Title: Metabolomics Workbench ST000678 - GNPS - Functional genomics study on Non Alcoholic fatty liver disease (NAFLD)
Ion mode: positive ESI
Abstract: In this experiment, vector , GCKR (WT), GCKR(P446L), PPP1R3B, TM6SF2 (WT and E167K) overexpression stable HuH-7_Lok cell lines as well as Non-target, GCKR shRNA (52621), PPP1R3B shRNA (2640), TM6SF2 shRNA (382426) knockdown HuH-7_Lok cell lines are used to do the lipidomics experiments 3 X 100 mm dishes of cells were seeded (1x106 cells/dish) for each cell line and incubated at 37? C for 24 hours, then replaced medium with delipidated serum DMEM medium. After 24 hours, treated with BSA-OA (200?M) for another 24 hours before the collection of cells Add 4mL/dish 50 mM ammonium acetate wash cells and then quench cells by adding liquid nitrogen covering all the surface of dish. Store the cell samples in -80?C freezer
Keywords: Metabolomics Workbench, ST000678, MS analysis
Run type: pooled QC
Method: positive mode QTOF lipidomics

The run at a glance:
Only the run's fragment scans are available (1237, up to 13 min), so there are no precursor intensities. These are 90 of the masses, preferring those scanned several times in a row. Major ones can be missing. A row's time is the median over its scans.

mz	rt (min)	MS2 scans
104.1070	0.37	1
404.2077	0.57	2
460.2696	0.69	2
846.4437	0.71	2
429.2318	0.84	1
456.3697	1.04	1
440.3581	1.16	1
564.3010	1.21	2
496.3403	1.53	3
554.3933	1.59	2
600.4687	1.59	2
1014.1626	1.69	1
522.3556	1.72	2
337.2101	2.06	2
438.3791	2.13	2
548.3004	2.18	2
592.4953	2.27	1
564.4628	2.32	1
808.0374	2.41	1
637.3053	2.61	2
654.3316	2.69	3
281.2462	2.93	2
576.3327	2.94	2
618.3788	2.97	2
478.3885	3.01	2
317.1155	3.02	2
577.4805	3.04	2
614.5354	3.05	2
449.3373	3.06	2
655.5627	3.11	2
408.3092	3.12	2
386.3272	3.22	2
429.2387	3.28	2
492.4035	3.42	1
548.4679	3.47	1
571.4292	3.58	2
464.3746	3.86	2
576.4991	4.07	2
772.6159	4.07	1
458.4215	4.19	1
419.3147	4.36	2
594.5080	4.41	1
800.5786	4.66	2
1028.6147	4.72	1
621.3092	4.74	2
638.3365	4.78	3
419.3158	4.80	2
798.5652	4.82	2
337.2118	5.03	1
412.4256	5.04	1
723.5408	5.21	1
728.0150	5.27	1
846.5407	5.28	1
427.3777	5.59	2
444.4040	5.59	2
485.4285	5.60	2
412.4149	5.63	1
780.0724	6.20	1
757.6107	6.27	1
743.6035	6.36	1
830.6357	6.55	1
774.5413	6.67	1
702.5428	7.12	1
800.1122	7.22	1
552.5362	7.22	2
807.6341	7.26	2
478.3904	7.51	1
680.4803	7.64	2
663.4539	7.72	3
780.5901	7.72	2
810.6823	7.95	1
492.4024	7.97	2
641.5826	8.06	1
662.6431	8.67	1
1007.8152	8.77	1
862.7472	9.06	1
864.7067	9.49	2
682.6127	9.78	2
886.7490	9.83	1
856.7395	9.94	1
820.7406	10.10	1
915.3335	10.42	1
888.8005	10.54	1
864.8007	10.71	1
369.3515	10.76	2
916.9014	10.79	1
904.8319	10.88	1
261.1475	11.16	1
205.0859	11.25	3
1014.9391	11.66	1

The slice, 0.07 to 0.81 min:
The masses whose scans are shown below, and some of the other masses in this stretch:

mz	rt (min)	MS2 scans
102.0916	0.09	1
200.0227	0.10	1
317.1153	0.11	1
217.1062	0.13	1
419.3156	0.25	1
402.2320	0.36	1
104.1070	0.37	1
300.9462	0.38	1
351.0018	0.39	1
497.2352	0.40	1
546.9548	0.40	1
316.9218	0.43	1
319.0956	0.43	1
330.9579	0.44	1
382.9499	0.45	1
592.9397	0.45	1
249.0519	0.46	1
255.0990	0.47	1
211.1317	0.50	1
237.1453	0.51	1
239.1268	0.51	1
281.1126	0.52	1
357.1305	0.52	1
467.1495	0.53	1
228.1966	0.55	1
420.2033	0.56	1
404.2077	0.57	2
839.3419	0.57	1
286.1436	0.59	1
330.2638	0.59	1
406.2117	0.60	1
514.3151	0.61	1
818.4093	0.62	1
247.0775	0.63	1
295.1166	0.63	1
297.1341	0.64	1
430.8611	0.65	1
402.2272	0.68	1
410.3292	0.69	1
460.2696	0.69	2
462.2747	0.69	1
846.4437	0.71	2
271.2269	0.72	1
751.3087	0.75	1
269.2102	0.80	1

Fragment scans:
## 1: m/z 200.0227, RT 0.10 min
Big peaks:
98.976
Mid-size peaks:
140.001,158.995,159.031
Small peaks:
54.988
Probably not a sample metabolite as such: calcium adduct ion, CaC6H10NO4+. (p = 0.80)

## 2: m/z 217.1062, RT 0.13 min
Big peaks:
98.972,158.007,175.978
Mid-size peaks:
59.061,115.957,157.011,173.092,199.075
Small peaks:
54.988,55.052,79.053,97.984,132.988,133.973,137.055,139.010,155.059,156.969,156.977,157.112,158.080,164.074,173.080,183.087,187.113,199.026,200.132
Low-mass fragments fit 173.092 C7H13N2O3+, 59.061 C2H7N2+. No confident formula. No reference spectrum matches.

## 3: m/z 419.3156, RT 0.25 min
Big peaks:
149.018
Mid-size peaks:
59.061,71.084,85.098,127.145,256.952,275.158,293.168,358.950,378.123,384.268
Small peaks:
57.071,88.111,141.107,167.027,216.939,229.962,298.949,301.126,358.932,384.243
C26H43O4+; most likely C26H42O4 as [M+H]+. No structure assigned.

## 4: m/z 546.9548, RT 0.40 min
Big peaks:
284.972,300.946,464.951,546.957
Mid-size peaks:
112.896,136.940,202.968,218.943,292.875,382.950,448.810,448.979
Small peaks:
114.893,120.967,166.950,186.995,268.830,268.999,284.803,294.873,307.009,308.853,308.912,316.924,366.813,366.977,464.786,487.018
Likely inorganic or metal-containing ion. (p = 0.80)

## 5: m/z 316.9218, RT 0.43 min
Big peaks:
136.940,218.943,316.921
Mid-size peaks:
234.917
Probably not a sample metabolite as such: salt cluster ion, C4H9O8PNaK2+. (p = 0.97)

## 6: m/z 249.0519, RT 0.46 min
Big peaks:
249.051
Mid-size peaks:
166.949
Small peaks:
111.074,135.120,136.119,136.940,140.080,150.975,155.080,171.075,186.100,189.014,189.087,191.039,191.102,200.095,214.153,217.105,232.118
Likely inorganic or metal-containing ion. (p = 0.80)

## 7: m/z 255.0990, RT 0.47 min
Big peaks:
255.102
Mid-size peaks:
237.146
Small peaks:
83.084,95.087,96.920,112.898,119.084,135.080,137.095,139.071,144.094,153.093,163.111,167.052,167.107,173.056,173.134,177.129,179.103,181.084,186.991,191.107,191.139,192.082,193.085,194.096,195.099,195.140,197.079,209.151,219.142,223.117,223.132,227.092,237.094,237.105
No confident formula. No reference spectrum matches.

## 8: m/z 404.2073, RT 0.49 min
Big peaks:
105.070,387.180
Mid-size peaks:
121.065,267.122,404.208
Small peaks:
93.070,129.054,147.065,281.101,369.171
C22H30NO6+; most likely C22H26O6 as [M+NH4]+. No structure assigned. (p = 0.99).
Assigned peaks: 105.070 C8H9+ | 121.065 C8H9O+ | 129.054 C6H9O3+ | 147.065 C6H11O4+ | 267.122 C14H19O5+ | 369.171 C22H25O5+ | 387.180 C22H27O6+ | 404.208 C22H30NO6+ (precursor)
Candidates for C22H26O6 [M+NH4]+, with the chance of each: Cc1ccc(C2OC3COC(c4ccc(C)cc4)OC3C(C(O)CO)O2)cc1, p=0.47 | Cc1cccc(C2OC3COC(c4cccc(C)c4)OC3C(C(O)CO)O2)c1, p=0.06 | Cc1ccccc1C1OC2COC(c3ccccc3C)OC2C(C(O)CO)O1, p=0.05 | Cc1ccc(C2OCC(C3OC(c4ccc(C)cc4)OC3C(O)CO)O2)cc1, p=0.04 | something else, p=0.38

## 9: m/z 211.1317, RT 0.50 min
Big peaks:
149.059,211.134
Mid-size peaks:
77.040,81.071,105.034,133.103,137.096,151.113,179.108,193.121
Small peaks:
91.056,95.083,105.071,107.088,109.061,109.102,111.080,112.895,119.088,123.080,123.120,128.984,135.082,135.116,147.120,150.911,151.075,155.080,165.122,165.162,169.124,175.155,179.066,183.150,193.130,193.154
Ion formula C12H19O3+; adduct and structure open. (p = 0.95).
Assigned peaks: 81.071 C6H9+ | 105.034 C7H5O+ | 105.071 C8H9+ | 109.102 C8H13+ | 111.080 C7H11O+ | 123.080 C8H11O+ | 137.096 C9H13O+ | 149.059 C9H9O2+ | 151.075 C9H11O2+ | 151.113 C10H15O+ | 193.121 C12H17O2+ | 211.134 C12H19O3+ (precursor)
Candidates for C12H18O3 [M+H]+, with the chance of each: COC(=O)CC1(C)C2CCC1(C)C(=O)C2, p=0.04 | methyl 2-[2-[(Z)-but-2-enyl]-4-oxocyclopentyl]acetate, CC=CCC1CC(=O)CC1CC(=O)OC, p=0.04 | Jasmonic acid, CCC=CCC1C(=O)CCC1CC(=O)O, p=0.04 | something else, p=0.88

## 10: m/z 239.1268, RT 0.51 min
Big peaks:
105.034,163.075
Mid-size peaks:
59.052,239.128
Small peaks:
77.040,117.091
C13H19O4+; most likely C13H18O4 as [M+H]+. No structure assigned. (p = 0.97). Class: Benzene and substituted derivatives.
Assigned peaks: 105.034 C7H5O+ | 163.075 C10H11O2+ | 239.128 C13H19O4+ (precursor)

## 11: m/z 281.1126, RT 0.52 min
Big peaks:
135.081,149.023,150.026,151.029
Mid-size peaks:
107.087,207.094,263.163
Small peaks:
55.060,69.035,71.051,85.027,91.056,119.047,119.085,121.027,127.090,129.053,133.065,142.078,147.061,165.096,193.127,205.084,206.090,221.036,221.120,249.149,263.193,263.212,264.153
Candidate ion formulas, none certain: C13H17N2O5+, score 0.41. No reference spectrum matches.

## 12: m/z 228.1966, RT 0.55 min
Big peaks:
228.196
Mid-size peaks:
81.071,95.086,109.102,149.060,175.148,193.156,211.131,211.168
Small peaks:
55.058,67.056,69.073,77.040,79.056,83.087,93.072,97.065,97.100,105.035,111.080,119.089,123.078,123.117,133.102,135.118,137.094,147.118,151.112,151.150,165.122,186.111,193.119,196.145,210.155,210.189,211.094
Ion formula C13H26NO2+; adduct and structure open. A better scan would help confirm this.

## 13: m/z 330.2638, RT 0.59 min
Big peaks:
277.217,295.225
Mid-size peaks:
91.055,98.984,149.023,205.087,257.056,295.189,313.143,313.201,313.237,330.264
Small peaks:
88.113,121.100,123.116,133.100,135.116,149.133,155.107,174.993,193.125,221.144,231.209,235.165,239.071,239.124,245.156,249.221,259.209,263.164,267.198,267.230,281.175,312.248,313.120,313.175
Mass differences fit NH3 to 313.237. Low-mass fragments fit 155.107 C9H15O2+, 91.055 C7H7+, 88.113 C5H14N+. Often a marker: 91.055 (benzyl or tropylium); isomers are possible. No confident formula. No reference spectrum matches.

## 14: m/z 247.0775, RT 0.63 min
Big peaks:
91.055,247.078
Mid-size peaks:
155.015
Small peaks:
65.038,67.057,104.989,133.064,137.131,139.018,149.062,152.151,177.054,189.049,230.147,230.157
Best ion formula, uncertain: C14H15O2S+. (p = 0.77).
Assigned peaks: 65.038 C5H5+ | 91.055 C7H7+ | 133.064 C9H9O+ | 247.078 C14H15O2S+ (precursor)
Candidates for C14H14O2S [M+H]+, with the chance of each: 1-methyl-4-(4-methylphenyl)sulfonylbenzene, Cc1ccc(S(=O)(=O)c2ccc(C)cc2)cc1, p=0.38 | something else, p=0.62

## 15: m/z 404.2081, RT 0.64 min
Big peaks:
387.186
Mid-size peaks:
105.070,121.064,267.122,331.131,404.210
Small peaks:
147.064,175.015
Best ion formula, uncertain: C22H30NO6+.

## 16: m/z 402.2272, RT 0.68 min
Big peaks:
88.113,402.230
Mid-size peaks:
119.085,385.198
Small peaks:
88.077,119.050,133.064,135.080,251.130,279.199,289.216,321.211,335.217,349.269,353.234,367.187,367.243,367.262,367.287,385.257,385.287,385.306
Low-mass fragments fit 119.085 C9H11+, 88.113 C5H14N+. No confident formula. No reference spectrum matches.

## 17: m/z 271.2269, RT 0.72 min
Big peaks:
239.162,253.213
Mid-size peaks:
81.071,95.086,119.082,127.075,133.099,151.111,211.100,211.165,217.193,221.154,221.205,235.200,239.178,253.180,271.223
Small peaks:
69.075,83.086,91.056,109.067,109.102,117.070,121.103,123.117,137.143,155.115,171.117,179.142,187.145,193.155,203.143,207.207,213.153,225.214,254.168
Best ion formula, uncertain: C16H31O3+.

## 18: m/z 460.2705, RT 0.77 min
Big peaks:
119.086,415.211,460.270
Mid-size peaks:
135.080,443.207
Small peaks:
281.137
Best ion formula, uncertain: C26H38NO6+. (p = 0.59).
Assigned peaks: 119.086 C9H11+ | 135.080 C9H11O+ | 281.137 C15H21O5+ | 415.211 C24H31O6+ | 460.270 C26H38NO6+ (precursor)

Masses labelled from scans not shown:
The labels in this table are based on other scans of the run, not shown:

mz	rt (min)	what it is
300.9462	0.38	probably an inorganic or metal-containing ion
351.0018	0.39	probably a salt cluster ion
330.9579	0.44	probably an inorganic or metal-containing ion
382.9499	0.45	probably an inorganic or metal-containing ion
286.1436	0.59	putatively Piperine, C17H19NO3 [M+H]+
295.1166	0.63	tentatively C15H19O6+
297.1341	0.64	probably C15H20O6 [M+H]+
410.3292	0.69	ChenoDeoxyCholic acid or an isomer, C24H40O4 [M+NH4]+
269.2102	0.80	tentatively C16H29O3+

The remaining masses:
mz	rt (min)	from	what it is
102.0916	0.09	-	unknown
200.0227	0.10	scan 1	probably a calcium adduct ion
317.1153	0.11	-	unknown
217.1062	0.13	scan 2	unknown
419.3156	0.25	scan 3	probably C26H42O4 [M+H]+
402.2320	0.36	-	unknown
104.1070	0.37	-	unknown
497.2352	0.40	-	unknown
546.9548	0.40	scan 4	probably an inorganic or metal-containing ion
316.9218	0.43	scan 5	probably a salt cluster ion
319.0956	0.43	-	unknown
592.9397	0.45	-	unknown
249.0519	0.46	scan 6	probably an inorganic or metal-containing ion
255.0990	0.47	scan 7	unknown
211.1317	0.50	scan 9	C12H19O3+
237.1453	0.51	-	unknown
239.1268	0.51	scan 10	probably C13H18O4 [M+H]+
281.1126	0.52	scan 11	unknown
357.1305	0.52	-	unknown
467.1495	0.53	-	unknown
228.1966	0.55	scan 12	probably C13H26NO2+
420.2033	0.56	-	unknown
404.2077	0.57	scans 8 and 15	probably C22H26O6 [M+NH4]+
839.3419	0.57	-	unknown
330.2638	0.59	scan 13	unknown
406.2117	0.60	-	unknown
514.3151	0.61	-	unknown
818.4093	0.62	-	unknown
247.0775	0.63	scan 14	tentatively C14H15O2S+
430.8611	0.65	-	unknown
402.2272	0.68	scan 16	unknown
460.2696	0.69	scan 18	tentatively C26H38NO6+
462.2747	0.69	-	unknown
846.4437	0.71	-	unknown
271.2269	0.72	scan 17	tentatively C16H31O3+
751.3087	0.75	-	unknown